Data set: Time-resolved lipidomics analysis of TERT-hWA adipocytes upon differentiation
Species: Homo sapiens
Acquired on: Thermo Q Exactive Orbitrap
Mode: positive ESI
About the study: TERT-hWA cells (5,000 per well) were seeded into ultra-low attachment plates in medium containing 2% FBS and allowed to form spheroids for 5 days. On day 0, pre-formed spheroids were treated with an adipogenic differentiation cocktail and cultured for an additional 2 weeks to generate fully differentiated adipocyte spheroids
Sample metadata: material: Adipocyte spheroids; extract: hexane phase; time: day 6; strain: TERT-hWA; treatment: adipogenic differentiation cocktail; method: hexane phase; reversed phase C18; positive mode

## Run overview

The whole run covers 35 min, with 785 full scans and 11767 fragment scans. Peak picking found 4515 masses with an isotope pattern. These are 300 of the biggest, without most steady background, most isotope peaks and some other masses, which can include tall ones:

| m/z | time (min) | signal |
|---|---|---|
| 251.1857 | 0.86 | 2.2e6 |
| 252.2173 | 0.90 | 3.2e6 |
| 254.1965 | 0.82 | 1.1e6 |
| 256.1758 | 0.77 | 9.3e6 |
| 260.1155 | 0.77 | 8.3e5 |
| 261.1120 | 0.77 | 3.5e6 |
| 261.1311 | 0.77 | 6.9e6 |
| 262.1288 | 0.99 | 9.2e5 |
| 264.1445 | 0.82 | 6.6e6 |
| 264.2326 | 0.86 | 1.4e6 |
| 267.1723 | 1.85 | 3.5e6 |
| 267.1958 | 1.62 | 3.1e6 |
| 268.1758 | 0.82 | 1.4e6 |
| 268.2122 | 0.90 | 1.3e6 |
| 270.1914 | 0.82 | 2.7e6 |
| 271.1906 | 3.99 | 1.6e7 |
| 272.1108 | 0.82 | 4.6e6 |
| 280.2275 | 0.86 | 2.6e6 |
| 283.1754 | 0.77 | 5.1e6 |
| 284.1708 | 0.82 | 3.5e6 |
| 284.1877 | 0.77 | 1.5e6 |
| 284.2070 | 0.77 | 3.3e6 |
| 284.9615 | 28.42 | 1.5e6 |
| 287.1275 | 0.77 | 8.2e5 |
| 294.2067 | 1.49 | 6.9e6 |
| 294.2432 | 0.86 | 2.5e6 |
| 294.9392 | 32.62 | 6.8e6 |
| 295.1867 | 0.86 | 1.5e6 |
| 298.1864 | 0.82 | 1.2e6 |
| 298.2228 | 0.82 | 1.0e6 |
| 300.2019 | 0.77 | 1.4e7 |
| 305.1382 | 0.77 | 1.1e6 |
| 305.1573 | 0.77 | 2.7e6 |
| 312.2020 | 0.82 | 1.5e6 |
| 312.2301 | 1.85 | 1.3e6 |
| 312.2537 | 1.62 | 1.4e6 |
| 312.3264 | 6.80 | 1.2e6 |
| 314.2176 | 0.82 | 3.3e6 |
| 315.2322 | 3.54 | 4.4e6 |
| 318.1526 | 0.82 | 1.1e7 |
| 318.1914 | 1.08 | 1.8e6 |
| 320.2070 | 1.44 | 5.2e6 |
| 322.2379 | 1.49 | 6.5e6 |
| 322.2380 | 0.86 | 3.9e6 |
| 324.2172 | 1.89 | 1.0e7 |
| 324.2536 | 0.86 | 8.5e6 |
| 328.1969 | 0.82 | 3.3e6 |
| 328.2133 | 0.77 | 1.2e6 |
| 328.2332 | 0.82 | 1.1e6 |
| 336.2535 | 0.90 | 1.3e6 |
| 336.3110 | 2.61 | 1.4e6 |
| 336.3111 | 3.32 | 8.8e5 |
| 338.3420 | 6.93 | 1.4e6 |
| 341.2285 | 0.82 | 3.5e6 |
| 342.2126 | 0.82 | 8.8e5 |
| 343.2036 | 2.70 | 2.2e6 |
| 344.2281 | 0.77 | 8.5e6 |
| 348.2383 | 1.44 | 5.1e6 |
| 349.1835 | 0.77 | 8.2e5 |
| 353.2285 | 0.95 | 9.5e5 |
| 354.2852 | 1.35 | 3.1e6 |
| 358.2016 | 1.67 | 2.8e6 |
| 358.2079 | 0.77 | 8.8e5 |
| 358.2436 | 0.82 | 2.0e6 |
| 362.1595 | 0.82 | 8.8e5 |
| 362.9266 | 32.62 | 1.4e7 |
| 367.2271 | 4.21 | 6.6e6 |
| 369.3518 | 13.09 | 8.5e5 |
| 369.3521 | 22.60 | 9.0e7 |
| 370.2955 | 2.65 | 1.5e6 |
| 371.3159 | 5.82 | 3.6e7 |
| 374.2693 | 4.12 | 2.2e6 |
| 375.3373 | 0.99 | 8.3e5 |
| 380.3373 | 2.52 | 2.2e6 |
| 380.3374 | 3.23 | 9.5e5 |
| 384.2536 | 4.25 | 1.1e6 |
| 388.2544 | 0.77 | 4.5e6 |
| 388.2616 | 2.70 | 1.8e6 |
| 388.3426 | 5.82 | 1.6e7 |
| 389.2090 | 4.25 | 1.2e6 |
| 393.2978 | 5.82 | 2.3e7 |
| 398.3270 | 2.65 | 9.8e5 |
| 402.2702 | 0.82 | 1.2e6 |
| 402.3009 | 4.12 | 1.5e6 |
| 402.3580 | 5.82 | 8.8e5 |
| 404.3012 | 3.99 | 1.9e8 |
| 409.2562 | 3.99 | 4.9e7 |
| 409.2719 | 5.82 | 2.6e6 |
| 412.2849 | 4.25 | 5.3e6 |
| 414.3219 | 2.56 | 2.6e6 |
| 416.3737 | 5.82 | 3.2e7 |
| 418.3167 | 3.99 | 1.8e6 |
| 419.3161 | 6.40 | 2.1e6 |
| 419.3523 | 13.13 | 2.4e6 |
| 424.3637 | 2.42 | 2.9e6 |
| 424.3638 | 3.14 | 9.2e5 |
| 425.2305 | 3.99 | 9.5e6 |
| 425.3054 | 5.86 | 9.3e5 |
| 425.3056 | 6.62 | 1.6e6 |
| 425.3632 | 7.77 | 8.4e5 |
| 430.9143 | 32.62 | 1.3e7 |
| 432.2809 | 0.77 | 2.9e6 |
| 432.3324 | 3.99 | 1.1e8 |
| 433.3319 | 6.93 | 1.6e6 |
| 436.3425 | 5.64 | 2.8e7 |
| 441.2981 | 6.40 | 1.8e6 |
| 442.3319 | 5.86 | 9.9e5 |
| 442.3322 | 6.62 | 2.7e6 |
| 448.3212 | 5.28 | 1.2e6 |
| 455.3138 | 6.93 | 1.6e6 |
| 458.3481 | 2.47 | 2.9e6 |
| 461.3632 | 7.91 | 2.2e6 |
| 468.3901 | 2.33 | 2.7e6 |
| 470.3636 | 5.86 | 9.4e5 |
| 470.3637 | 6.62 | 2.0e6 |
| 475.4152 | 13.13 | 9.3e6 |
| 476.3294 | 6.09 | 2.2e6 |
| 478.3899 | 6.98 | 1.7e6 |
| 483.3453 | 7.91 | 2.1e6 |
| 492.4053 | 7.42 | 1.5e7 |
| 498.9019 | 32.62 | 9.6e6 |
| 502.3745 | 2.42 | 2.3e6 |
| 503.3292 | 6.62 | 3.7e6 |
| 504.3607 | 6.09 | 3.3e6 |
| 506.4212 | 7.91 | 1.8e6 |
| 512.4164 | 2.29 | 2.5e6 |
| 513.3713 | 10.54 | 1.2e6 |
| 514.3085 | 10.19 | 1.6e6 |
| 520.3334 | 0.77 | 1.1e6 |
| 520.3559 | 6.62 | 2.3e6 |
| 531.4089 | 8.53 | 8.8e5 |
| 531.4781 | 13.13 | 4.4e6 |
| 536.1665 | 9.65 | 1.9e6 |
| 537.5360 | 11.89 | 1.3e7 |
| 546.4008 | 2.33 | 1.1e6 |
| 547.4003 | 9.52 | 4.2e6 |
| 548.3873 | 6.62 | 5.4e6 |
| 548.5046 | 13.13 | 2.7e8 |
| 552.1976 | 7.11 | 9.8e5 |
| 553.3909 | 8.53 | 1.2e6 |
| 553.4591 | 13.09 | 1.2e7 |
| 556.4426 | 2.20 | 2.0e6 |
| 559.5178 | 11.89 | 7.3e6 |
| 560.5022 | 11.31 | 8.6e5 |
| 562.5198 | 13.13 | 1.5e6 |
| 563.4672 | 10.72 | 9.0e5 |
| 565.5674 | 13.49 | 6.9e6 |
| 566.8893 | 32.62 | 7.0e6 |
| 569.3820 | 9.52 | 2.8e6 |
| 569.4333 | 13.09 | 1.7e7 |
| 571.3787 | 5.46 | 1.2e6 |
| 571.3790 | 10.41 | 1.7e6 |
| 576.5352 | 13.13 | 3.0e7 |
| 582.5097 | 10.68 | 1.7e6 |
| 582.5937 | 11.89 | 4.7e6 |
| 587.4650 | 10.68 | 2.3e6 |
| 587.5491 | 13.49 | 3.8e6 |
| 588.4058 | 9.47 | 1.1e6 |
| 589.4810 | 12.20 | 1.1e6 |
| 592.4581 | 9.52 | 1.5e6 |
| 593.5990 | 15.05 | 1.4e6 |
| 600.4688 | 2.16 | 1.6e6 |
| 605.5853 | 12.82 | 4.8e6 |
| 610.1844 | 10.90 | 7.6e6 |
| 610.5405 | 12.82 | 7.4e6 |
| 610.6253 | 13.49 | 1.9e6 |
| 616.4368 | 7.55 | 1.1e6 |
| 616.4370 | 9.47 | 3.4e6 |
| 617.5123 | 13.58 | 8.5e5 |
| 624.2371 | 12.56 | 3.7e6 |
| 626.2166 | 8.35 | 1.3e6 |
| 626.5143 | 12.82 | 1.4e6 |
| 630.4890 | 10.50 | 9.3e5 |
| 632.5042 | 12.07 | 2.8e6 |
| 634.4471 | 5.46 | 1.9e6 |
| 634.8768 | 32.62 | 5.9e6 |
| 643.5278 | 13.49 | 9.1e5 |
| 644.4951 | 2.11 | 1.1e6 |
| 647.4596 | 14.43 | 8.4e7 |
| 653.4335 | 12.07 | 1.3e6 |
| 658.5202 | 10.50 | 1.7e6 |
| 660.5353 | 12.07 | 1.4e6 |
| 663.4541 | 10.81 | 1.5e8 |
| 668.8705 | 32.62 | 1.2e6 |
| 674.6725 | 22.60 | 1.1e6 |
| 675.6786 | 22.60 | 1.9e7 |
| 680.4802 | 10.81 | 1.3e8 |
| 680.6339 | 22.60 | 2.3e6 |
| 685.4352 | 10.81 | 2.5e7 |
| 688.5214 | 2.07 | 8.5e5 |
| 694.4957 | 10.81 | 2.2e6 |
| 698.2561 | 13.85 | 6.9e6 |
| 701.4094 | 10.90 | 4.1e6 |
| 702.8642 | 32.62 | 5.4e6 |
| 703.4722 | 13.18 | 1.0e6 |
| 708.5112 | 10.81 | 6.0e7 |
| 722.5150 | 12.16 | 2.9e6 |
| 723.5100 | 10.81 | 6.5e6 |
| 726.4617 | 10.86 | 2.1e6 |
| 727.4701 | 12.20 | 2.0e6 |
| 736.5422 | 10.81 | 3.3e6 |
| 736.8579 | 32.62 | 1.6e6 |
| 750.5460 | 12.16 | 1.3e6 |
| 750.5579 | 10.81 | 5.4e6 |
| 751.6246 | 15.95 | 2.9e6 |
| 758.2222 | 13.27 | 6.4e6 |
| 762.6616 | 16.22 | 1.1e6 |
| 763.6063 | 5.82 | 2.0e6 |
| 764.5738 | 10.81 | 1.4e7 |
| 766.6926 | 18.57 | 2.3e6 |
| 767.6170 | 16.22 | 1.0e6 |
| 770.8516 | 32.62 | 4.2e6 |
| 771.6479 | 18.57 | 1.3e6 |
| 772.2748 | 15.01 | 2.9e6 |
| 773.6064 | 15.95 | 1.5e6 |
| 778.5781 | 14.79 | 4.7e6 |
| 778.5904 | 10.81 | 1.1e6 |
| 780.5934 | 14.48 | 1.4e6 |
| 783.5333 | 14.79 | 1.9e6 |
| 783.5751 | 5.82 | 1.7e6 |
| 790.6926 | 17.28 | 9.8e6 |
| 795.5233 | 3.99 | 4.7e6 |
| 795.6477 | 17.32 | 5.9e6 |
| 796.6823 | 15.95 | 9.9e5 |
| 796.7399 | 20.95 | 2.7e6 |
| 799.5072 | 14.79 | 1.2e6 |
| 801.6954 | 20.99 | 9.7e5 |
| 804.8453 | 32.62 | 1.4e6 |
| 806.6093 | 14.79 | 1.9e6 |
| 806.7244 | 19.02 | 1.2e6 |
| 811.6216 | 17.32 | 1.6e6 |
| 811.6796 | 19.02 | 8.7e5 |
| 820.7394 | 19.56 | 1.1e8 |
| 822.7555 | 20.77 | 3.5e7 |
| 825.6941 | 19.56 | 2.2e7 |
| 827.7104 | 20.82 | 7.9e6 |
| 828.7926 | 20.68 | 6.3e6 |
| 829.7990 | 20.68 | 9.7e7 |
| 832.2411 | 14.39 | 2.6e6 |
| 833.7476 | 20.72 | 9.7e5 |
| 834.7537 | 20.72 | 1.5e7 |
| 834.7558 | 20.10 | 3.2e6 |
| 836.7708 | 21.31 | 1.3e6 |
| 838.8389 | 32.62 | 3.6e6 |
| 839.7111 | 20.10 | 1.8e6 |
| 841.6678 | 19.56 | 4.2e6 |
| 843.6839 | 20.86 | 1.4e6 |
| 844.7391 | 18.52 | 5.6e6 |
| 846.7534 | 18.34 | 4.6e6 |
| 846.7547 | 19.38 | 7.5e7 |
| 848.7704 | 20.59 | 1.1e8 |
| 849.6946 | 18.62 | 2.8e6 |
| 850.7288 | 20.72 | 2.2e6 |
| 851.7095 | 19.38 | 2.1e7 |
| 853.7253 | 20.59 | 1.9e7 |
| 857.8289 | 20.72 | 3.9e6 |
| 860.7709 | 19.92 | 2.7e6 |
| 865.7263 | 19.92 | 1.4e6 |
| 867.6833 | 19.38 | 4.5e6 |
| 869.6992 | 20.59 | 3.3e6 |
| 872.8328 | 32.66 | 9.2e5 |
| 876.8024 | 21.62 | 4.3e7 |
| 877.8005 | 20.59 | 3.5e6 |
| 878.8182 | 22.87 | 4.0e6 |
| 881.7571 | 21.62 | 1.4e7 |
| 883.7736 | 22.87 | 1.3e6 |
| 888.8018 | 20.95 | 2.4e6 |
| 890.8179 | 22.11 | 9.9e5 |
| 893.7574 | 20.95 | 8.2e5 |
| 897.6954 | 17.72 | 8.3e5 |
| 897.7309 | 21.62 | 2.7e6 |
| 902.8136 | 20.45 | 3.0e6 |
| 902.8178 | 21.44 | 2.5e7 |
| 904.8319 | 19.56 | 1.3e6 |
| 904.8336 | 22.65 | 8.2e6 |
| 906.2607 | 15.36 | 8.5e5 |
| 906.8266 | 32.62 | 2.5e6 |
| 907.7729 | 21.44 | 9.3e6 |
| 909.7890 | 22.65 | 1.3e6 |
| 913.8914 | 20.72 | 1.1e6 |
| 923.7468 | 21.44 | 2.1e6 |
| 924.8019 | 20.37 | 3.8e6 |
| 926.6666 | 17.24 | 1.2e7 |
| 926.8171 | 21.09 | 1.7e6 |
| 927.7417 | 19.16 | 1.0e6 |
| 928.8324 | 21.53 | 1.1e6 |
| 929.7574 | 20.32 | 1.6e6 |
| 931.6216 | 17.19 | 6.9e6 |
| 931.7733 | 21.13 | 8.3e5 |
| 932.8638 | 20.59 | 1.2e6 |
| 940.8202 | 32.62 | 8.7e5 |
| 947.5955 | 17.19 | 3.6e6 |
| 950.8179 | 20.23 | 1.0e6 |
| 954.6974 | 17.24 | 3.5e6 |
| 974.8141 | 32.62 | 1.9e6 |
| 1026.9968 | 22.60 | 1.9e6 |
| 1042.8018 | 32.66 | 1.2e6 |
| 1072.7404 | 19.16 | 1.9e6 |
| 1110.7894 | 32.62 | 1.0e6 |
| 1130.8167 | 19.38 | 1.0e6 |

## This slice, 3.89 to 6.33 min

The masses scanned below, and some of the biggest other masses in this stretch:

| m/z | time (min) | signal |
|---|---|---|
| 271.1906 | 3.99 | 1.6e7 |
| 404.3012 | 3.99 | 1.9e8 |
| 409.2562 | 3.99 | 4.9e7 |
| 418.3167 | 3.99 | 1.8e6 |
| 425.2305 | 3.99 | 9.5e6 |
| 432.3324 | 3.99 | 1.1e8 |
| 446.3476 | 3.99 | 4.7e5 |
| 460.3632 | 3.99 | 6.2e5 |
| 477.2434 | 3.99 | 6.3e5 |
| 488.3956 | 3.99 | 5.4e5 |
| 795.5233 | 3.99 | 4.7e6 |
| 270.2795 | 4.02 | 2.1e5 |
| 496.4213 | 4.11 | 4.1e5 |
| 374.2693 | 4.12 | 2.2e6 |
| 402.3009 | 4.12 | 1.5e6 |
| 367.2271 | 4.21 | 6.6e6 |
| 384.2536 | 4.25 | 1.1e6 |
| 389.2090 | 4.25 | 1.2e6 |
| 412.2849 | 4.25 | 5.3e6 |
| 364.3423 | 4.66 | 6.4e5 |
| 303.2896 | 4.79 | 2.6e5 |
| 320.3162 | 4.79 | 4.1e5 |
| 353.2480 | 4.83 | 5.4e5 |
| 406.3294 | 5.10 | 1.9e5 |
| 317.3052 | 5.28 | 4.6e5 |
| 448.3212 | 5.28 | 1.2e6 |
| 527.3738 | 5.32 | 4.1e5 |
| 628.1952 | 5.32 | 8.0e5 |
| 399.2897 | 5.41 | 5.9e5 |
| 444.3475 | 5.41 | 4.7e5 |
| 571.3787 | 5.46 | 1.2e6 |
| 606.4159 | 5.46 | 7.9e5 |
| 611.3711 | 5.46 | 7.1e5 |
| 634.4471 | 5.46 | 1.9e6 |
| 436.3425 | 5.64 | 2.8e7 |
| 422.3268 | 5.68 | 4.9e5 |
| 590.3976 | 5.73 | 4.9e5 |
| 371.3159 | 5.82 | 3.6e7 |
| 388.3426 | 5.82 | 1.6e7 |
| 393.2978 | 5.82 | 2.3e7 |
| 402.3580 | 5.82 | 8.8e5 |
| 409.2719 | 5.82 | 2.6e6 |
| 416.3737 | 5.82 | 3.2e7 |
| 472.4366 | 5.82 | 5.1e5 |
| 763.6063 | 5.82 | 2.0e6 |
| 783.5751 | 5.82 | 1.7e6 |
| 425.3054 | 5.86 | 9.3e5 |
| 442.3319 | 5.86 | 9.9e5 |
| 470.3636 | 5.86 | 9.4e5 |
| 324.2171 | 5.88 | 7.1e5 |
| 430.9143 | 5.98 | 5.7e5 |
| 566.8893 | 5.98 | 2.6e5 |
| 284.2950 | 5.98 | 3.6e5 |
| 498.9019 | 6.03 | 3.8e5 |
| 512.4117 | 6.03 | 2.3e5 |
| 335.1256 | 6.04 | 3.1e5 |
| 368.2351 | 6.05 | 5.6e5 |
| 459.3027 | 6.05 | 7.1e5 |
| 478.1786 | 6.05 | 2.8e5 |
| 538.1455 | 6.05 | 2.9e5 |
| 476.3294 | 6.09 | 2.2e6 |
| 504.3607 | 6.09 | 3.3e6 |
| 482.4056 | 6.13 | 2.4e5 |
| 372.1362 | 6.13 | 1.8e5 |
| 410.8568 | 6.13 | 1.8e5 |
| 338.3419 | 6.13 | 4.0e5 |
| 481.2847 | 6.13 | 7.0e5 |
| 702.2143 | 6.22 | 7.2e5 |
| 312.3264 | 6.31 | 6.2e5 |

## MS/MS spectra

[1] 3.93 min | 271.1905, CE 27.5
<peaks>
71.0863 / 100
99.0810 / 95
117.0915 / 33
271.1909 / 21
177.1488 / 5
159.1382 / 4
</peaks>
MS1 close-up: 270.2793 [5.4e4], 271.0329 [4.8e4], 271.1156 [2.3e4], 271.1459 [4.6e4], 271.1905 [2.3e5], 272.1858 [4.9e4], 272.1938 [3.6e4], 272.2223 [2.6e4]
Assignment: Peaks explained: 177.1488 C9H21O3+, 159.1382 C9H19O2+, 117.0915 C6H13O2+, 99.0810 C6H11O+, 71.0863 C5H11+. Composition C15H27O4+; not identified further. Estimated probability 0.97.
Ranked candidates: 2,3-dihexanoyl-glycerol, CCCCCC(=O)OCC(CO)OC(=O)CCCCC as [M+H-H2O]+ (0.12); 3-hexanoyloxyprop-2-enyl hexanoate, CCCCCC(=O)OC=CCOC(=O)CCCCC as [M+H]+ (0.09); not listed (0.79)

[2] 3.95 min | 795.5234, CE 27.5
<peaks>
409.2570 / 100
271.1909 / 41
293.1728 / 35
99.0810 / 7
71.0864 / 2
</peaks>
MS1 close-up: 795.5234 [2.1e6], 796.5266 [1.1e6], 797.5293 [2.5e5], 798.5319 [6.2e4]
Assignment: Peaks explained: 409.2570 C21H38NaO6+, 293.1728 C15H26NaO4+, 271.1909 C15H27O4+, 99.0810 C6H11O+. Composition C42H76NaO12+; not identified further. Estimated probability 0.97. Class: Glycerolipids.

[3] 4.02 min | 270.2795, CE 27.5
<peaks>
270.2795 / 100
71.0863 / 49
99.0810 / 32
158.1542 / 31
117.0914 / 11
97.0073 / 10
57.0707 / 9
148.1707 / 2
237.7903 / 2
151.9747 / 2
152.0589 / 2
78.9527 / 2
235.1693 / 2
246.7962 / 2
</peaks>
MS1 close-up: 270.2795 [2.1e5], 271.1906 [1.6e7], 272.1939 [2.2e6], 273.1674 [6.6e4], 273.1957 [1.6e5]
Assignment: Fragments: 158.1542 C9H20NO+, 99.0810 C6H11O+, 71.0863 C5H11+, 57.0707 C4H9+. Composition C17H36NO+; not identified further. Estimated probability 1.00.

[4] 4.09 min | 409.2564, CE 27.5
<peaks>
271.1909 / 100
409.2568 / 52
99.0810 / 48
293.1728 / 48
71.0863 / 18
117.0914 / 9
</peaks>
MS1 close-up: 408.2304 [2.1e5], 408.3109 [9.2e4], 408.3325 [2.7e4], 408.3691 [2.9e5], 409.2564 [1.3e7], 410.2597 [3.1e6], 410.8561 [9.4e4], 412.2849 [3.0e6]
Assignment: Assigned ions: 271.1909 C15H27O4+, 99.0810 C6H11O+. Likely Tricaproin (C6:0), CCCCCC(=O)OCC(COC(=O)CCCCC)OC(=O)CCCCC (C21H38O6, [M+Na]+). Estimated probability 0.71. Class: Glycerolipids.
Ranked candidates for C21H38O6 [M+Na]+: Tricaproin (C6:0), CCCCCC(=O)OCC(COC(=O)CCCCC)OC(=O)CCCCC (0.71); 2,3-bis(2-methylpentanoyloxy)propyl 2-methylpentanoate, CCCC(C)C(=O)OCC(COC(=O)C(C)CCC)OC(=O)C(C)CCC (0.04); 2,3-bis(2-ethylbutanoyloxy)propyl 2-ethylbutanoate, CCC(CC)C(=O)OCC(COC(=O)C(CC)CC)OC(=O)C(CC)CC (0.04); not listed (0.21)

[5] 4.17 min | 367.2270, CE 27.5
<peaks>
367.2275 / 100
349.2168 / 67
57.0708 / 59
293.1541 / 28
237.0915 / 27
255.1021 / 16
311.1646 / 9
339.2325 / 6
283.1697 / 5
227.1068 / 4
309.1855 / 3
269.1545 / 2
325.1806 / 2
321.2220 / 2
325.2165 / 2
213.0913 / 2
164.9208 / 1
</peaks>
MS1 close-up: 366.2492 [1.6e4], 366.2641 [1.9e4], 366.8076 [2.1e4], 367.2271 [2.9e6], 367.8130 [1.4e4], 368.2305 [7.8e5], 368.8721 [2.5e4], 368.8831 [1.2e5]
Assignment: Assigned product ions: 349.2168 C24H29O2+, 293.1541 C20H21O2+, 57.0708 C4H9+. Composition C24H31O3+; not identified further. Estimated probability 0.99.

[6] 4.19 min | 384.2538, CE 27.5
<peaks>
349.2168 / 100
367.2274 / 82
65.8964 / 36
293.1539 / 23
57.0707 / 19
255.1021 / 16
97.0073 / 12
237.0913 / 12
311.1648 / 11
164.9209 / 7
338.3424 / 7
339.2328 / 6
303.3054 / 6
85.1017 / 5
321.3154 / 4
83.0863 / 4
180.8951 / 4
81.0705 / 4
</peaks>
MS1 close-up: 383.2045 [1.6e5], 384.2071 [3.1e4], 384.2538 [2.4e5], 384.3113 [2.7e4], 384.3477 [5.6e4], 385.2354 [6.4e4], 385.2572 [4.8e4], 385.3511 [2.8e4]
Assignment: Appears at about the same time as scan 5, and together they fit one molecule, C24H30O3, as [M+H]+ there and [M+NH4]+ here. So this ion is probably C24H34NO3+.

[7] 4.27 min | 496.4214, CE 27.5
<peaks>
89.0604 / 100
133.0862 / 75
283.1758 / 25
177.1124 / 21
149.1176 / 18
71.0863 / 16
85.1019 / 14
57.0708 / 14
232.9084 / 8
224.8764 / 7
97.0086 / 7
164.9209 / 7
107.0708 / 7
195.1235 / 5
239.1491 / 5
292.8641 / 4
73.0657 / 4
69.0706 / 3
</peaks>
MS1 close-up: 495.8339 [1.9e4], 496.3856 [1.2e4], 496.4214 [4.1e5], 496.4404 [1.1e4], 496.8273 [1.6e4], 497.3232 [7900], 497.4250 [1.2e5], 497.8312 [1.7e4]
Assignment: Fragment formulas: 283.1758 C12H27O7+, 149.1176 C7H17O3+, 85.1019 C6H13+, 71.0863 C5H11+. Likely formula C26H54O7 ([M+NH4]+, ion C26H58NO7+). Estimated probability 0.92.

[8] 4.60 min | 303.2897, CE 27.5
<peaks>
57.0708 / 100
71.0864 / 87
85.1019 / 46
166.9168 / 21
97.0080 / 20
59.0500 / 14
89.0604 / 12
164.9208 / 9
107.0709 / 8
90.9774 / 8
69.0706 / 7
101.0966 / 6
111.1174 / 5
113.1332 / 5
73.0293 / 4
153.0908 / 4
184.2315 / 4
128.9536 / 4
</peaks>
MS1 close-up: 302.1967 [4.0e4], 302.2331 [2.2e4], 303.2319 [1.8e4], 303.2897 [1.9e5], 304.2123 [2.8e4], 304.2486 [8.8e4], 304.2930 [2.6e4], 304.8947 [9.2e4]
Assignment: Fragment formulas: 107.0709 C4H11O3+, 85.1019 C6H13+, 71.0864 C5H11+, 69.0706 C5H9+, 59.0500 C3H7O+, 57.0708 C4H9+. Likely formula C18H38O3 ([M+H]+, ion C18H39O3+). Estimated probability 0.96. Class: Organooxygen compounds.
Ranked candidates for C18H38O3 [M+H]+: 2-(2-tetradecoxyethoxy)ethanol, CCCCCCCCCCCCCCOCCOCCO (0.07); 2-(2-dodecoxypropoxy)propan-1-ol, CCCCCCCCCCCCOC(C)COC(C)CO (0.04); not listed (0.89)

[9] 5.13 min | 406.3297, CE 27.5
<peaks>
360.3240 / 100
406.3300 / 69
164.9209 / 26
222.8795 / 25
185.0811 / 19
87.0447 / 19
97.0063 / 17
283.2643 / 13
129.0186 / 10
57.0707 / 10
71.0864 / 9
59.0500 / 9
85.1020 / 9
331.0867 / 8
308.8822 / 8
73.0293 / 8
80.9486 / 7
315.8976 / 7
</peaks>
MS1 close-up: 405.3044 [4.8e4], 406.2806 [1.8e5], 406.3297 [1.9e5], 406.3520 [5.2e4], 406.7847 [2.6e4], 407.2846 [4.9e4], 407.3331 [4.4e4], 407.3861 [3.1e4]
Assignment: Composition C23H45NNaO3+; not identified further. This ion alone may not settle the call. Estimated probability 0.92.

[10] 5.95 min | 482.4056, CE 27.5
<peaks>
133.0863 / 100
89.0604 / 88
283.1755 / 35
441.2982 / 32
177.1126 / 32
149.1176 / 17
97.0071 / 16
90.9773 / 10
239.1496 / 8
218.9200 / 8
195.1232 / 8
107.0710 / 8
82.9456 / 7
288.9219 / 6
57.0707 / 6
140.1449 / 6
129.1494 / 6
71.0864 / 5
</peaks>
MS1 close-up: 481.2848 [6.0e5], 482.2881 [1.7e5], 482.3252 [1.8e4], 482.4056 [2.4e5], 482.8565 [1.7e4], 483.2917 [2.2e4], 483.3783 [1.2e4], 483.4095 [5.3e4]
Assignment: Fragment formulas: 283.1755 C12H27O7+, 239.1496 C10H23O6+, 195.1232 C8H19O5+, 149.1176 C7H17O3+, 107.0710 C4H11O3+, 57.0707 C4H9+. Likely formula C25H52O7 ([M+NH4]+, ion C25H56NO7+). Estimated probability 0.88.
Ranked candidates for C25H52O7 [M+NH4]+: CCCCCCCCCCCCCOCCOCCOCCOCCOCCOCCO (0.27); CCCCCCCCCCCC(C)OCCOCCOCCOCCOCCOCCO (in silico) (0.08); not listed (0.65)

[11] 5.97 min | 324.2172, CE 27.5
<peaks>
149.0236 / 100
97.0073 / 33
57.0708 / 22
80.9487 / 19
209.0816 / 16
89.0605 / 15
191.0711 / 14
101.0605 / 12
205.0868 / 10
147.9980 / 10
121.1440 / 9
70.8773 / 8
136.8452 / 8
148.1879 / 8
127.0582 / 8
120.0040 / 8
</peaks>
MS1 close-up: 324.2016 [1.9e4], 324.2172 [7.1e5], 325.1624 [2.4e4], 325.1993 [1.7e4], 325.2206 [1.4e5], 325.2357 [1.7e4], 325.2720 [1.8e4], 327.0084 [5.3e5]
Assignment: Likely formula C18H26O4 ([M+NH4]+, ion C18H30NO4+). Estimated probability 0.88. Class: Benzene and substituted derivatives. This scan alone may not settle the call.

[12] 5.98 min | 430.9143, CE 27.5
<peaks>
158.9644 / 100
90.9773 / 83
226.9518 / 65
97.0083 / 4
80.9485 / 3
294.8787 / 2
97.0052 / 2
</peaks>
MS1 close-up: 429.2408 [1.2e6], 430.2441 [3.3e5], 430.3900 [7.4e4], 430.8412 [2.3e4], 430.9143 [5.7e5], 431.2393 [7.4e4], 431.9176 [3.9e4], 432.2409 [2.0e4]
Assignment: Likely salt cluster ion. Estimated probability 0.84.

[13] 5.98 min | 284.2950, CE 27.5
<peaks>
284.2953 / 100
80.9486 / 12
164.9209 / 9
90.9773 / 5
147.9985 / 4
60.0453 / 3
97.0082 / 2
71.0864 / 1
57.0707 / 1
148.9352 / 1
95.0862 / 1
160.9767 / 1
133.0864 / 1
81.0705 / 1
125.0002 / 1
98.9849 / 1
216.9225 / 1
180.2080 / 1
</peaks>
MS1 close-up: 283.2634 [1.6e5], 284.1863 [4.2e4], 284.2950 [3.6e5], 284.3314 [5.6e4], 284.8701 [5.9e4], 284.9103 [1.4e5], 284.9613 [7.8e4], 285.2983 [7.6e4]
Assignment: By mass alone: 81.0705 C6H9+.

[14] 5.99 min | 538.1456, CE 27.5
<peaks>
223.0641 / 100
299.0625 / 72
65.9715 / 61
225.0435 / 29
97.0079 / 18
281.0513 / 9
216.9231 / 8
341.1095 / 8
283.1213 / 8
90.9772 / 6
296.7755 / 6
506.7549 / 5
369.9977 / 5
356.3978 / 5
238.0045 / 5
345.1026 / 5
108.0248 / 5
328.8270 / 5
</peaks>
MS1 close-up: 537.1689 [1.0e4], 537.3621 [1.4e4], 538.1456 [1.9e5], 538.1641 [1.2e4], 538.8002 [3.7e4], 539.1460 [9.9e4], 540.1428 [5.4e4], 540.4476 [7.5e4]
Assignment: Likely siloxane background ion. Estimated probability 0.95.

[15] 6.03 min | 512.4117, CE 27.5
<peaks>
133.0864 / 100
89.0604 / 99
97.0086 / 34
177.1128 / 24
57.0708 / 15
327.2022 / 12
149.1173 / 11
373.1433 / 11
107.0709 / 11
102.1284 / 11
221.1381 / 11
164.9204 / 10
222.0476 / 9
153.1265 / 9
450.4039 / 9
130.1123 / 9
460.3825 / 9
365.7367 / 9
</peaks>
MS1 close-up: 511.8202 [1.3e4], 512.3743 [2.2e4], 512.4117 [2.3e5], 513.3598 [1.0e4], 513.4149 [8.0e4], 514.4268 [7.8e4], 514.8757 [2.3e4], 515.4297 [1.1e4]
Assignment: By mass alone: 149.1173 C7H17O3+, 133.0864 C6H13O3+, 107.0709 C4H11O3+, 102.1284 C6H16N+, 89.0604 C4H9O2+. Possible markers: 133.0864 (polyethylene glycol unit), 89.0604 (polyethylene glycol unit).

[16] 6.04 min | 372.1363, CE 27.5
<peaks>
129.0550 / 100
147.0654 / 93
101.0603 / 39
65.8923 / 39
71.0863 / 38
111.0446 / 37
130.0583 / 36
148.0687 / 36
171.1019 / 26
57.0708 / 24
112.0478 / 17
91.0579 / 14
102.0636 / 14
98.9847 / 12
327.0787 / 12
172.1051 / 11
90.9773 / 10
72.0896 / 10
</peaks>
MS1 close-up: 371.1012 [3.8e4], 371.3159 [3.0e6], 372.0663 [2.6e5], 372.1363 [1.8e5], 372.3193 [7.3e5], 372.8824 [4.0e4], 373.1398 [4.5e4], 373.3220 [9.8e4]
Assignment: By mass alone: 171.1019 C9H15O3+, 147.0654 C6H11O4+, 129.0550 C6H9O3+, 111.0446 C6H7O2+, 101.0603 C5H9O2+. Candidate ion formulas, none certain: C19H19FN3O4+, score 0.08. The spectrum may be mixed.

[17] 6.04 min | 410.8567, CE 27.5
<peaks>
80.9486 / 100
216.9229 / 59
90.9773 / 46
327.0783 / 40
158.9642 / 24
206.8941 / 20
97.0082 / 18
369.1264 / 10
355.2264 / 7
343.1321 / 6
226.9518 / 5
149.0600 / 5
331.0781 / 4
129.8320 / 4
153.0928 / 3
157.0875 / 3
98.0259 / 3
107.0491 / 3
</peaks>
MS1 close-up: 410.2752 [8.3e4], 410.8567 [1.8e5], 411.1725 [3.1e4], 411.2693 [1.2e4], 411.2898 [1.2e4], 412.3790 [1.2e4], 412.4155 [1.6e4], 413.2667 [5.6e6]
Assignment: Reads as salt cluster ion (C4H4O8Cl2Na7+). Estimated probability 0.89.

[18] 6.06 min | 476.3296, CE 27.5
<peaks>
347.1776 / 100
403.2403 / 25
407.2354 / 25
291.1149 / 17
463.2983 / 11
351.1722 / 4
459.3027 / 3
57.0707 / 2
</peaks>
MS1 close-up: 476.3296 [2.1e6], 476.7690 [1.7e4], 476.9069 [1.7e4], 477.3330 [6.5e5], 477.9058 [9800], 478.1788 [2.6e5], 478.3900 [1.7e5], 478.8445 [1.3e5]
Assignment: Assigned product ions: 403.2403 C24H36O3P+, 347.1776 C20H28O3P+. [M+NH4]+ of C28H43O3P; best candidate, uncertain: bis(2,4-ditert-butylphenyl) hydrogen phosphite, CC(C)(C)c1ccc(OP(O)Oc2ccc(C(C)(C)C)cc2C(C)(C)C)c(C(C)(C)C)c1. Estimated probability 0.57.
Ranked candidates for C28H43O3P [M+NH4]+: bis(2,4-ditert-butylphenyl) hydrogen phosphite, CC(C)(C)c1ccc(OP(O)Oc2ccc(C(C)(C)C)cc2C(C)(C)C)c(C(C)(C)C)c1 (0.57); not listed (0.43)

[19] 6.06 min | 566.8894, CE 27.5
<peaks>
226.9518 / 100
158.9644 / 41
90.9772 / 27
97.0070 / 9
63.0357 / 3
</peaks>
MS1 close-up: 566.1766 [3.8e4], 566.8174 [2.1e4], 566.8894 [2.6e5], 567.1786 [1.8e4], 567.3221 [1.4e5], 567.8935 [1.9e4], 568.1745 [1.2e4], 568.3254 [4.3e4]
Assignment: Likely salt cluster ion. Estimated probability 0.80.

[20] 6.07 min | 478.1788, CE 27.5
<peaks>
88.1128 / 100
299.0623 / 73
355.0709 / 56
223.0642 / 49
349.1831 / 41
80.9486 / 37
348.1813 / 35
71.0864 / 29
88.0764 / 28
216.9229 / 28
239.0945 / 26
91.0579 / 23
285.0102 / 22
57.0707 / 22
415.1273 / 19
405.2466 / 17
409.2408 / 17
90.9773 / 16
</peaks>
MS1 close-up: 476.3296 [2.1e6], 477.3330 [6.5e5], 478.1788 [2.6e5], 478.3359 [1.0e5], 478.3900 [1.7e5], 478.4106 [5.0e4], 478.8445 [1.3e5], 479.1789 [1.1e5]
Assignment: By mass alone: 88.1128 C5H14N+, 88.0764 C4H10NO+. The spectrum may be mixed.

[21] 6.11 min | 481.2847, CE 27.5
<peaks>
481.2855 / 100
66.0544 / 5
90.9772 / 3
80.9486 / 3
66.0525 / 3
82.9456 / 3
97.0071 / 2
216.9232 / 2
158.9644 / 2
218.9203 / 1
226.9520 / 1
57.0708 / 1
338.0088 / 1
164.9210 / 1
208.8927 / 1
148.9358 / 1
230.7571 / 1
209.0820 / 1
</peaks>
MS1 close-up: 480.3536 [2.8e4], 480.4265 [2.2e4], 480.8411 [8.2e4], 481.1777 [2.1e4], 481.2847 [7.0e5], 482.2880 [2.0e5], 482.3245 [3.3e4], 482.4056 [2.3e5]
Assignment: Appears at about the same time as scan 18, and the two masses fit one molecule, C28H43O3P, as [M+NH4]+ there and [M+Na]+ here. The ion is then C28H43NaO3P+.

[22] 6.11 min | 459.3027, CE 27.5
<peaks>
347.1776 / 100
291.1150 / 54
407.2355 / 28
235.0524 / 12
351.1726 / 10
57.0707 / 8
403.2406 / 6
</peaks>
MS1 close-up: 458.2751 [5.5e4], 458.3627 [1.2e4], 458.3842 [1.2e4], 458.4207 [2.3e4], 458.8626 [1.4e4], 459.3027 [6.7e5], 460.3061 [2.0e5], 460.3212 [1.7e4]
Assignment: Comes out with scan 18, and the two masses fit one molecule, C28H43O3P, as [M+NH4]+ there and [M+H]+ here. Peaks explained: 347.1776 C20H28O3P+, 291.1150 C16H20O3P+, 235.0524 C12H12O3P+, 57.0707 C4H9+. [M+H]+ of C28H43O3P; best candidate, uncertain: bis(2,4-ditert-butylphenyl) hydrogen phosphite, CC(C)(C)c1ccc(OP(O)Oc2ccc(C(C)(C)C)cc2C(C)(C)C)c(C(C)(C)C)c1. Estimated probability 0.60. Class: Benzene and substituted derivatives.
Ranked candidates for C28H43O3P [M+H]+: bis(2,4-ditert-butylphenyl) hydrogen phosphite, CC(C)(C)c1ccc(OP(O)Oc2ccc(C(C)(C)C)cc2C(C)(C)C)c(C(C)(C)C)c1 (0.60); not listed (0.40)

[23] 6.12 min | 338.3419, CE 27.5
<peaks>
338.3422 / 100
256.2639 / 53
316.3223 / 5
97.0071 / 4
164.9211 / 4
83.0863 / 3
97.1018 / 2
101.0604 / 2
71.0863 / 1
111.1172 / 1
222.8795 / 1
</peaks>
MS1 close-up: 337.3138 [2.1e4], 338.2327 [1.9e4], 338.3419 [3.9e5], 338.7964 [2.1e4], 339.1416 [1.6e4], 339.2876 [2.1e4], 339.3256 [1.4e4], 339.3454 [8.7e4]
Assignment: Assigned ions: 256.2639 C16H34NO+, 97.1018 C7H13+, 83.0863 C6H11+. Likely formula C22H43NO ([M+H]+, ion C22H44NO+). Estimated probability 0.71.
Ranked candidates for C22H43NO [M+H]+: N-cyclohexylhexadecanamide, CCCCCCCCCCCCCCCC(=O)NC1CCCCC1 (0.11); not listed (0.89)

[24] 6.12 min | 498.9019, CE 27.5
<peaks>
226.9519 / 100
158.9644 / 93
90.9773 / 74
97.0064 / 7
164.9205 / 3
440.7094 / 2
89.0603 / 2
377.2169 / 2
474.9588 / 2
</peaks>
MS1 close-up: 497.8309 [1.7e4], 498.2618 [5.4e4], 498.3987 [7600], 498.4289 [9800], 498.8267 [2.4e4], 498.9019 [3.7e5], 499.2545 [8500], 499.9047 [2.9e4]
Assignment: Likely salt cluster ion. Estimated probability 0.96.

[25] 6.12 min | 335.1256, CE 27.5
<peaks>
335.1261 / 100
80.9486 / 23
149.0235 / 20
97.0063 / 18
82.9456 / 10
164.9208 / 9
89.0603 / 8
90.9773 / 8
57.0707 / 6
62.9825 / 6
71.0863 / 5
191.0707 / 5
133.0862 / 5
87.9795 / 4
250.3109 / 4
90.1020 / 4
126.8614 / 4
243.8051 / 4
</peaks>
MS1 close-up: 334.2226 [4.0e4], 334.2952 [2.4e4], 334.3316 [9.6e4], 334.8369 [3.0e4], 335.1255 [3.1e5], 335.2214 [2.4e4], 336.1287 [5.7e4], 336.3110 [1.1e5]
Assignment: Composition C19H20NaO4+; not identified further. This ion alone may not settle the call.

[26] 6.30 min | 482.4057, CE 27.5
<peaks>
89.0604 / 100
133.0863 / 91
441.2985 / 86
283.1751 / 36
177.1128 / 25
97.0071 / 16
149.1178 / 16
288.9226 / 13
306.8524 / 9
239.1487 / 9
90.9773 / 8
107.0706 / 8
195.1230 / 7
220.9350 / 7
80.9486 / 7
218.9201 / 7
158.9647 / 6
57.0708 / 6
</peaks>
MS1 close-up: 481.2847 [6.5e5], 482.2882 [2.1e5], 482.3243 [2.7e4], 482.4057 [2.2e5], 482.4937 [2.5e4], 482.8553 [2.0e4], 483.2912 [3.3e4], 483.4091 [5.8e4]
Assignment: Assigned product ions: 283.1751 C12H27O7+, 239.1487 C10H23O6+, 195.1230 C8H19O5+, 149.1178 C7H17O3+, 107.0706 C4H11O3+, 57.0708 C4H9+. Likely formula C25H52O7 ([M+NH4]+, ion C25H56NO7+). Estimated probability 0.86. Class: Organooxygen compounds. The spectrum may be mixed.
Ranked candidates for C25H52O7 [M+NH4]+: CCCCCCCCCCCCCOCCOCCOCCOCCOCCOCCO (0.27); CCCCCCCCCCCC(C)OCCOCCOCCOCCOCCOCCO (in silico) (0.08); not listed (0.65)

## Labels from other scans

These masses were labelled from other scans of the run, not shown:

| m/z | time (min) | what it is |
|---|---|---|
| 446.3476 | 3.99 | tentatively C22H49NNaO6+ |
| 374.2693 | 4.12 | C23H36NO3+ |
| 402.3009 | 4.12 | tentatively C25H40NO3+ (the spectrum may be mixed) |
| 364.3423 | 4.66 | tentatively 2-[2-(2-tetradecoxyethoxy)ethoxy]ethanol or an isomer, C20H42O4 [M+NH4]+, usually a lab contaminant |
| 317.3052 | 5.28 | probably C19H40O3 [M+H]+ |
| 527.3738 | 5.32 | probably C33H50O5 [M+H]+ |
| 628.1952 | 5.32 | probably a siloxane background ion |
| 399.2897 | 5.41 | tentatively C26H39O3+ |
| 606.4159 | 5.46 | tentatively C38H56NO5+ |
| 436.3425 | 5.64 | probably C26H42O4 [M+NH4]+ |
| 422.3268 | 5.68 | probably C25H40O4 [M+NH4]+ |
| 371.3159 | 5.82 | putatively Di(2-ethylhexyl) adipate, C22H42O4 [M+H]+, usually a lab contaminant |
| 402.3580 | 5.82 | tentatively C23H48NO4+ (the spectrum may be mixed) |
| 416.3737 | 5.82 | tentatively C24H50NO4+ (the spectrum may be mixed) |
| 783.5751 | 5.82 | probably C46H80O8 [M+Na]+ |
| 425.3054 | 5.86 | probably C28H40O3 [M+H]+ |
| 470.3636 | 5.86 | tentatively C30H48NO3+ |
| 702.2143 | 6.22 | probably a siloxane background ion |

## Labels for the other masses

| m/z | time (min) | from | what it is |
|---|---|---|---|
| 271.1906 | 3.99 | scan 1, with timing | C15H27O4+, probably an in-source fragment of the molecule that gives 409.2562 (likely Tricaproin (C6:0)), often an added standard |
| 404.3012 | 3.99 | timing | probably [M+NH4]+ of the molecule that gives 409.2562 (likely Tricaproin (C6:0)), often an added standard |
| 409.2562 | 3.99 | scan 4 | likely Tricaproin (C6:0), C21H38O6 [M+Na]+, often an added standard |
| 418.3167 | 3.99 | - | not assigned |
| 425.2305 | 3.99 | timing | probably [M+K]+ of the molecule that gives 409.2562 (likely Tricaproin (C6:0)), often an added standard |
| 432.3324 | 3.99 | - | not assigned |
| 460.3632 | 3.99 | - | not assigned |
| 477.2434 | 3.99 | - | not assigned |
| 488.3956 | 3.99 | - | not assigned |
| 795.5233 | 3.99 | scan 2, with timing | probably [2M+Na]+ of the molecule that gives 409.2562 (likely Tricaproin (C6:0)), often an added standard |
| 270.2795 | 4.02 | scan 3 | C17H36NO+ |
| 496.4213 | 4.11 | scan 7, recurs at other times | probably C26H54O7 [M+NH4]+ (perhaps background, or a peak's tail) |
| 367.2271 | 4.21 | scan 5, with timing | probably [M+H]+ of the molecule that gives 384.2536 (C24H30O3) |
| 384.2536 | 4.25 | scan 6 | probably C24H30O3 [M+NH4]+ |
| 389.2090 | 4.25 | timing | probably [M+Na]+ of the molecule that gives 384.2536 (C24H30O3) |
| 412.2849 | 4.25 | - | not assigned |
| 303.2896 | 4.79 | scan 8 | probably C18H38O3 [M+H]+ |
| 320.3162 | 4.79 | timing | probably [M+NH4]+ of the molecule that gives 303.2896 (C18H38O3) |
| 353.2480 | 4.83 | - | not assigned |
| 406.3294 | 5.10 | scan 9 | probably C23H45NNaO3+ |
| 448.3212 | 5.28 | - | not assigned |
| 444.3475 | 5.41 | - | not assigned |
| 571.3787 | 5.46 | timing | probably [M+H-H2O]+ of the molecule that gives 606.4159 (tentatively C38H52O5) |
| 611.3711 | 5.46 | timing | probably [M+Na]+ of the molecule that gives 606.4159 (tentatively C38H52O5) |
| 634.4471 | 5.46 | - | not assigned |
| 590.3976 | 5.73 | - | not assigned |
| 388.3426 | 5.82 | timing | probably [M+NH4]+ of the molecule that gives 371.3159 (putatively Di(2-ethylhexyl) adipate), usually a lab contaminant |
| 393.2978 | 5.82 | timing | probably [M+Na]+ of the molecule that gives 371.3159 (putatively Di(2-ethylhexyl) adipate), usually a lab contaminant |
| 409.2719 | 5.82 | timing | probably [M+K]+ of the molecule that gives 371.3159 (putatively Di(2-ethylhexyl) adipate), usually a lab contaminant |
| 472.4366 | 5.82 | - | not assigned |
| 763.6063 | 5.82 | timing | probably [2M+Na]+ of the molecule that gives 371.3159 (putatively Di(2-ethylhexyl) adipate), usually a lab contaminant |
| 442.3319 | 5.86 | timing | probably [M+NH4]+ of the molecule that gives 425.3054 (C28H40O3) |
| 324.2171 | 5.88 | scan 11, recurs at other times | probably C18H26O4 [M+NH4]+ (perhaps background, or a peak's tail) |
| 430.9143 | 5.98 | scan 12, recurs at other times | probably a salt cluster ion (perhaps background, or a peak's tail) |
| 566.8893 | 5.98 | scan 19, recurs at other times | probably a salt cluster ion (perhaps background, or a peak's tail) |
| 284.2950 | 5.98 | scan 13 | not assigned |
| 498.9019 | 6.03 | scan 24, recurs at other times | probably a salt cluster ion (perhaps background, or a peak's tail) |
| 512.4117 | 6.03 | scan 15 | not assigned |
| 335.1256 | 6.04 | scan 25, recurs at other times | probably C19H20NaO4+ (perhaps background, or a peak's tail) |
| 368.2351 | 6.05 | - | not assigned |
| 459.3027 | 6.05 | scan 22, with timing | probably [M+H]+ of the molecule that gives 476.3294 (C28H43O3P), usually a lab contaminant |
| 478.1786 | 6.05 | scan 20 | not assigned |
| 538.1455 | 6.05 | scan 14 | probably a siloxane background ion |
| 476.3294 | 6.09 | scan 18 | tentatively bis(2,4-ditert-butylphenyl) hydrogen phosphite, C28H43O3P [M+NH4]+, usually a lab contaminant |
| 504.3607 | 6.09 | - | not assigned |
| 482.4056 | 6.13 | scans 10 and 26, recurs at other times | probably C25H52O7 [M+NH4]+ (perhaps background, or a peak's tail) |
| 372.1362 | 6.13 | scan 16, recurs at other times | not assigned (perhaps background, or a peak's tail) |
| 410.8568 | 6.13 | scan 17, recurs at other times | probably a salt cluster ion (perhaps background, or a peak's tail) |
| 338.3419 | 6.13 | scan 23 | probably C22H43NO [M+H]+ |
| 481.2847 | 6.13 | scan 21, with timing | probably [M+Na]+ of the molecule that gives 476.3294 (C28H43O3P), usually a lab contaminant |
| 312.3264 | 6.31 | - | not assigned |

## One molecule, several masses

- At 3.99 min, 5 masses probably come from one molecule, likely Tricaproin (C6:0) (C21H38O6), often an added standard: 409.2562 [M+Na]+, 404.3012 [M+NH4]+, 425.2305 [M+K]+, 795.5233 [2M+Na]+ and 271.1906 fragment.
- At 4.25 min, 3 masses probably come from one molecule, C24H30O3: 384.2536 [M+NH4]+, 367.2271 [M+H]+ and 389.2090 [M+Na]+.
- At 4.79 min, 2 masses probably come from one molecule, C18H38O3: 303.2896 [M+H]+ and 320.3162 [M+NH4]+.
- At 5.46 min, 3 masses probably come from one molecule, C38H52O5: 606.4159 [M+NH4]+, 611.3711 [M+Na]+ and 571.3787 [M+H-H2O]+.
- At 5.82 min, 5 masses probably come from one molecule, putatively Di(2-ethylhexyl) adipate (C22H42O4), usually a lab contaminant: 371.3159 [M+H]+, 393.2978 [M+Na]+, 388.3426 [M+NH4]+, 409.2719 [M+K]+ and 763.6063 [2M+Na]+.
- At 5.86 min, 2 masses probably come from one molecule, C28H40O3: 425.3054 [M+H]+ and 442.3319 [M+NH4]+.
- At 6.09 min, 3 masses probably come from one molecule, tentatively bis(2,4-ditert-butylphenyl) hydrogen phosphite (C28H43O3P), usually a lab contaminant: 476.3294 [M+NH4]+, 459.3027 [M+H]+ and 481.2847 [M+Na]+.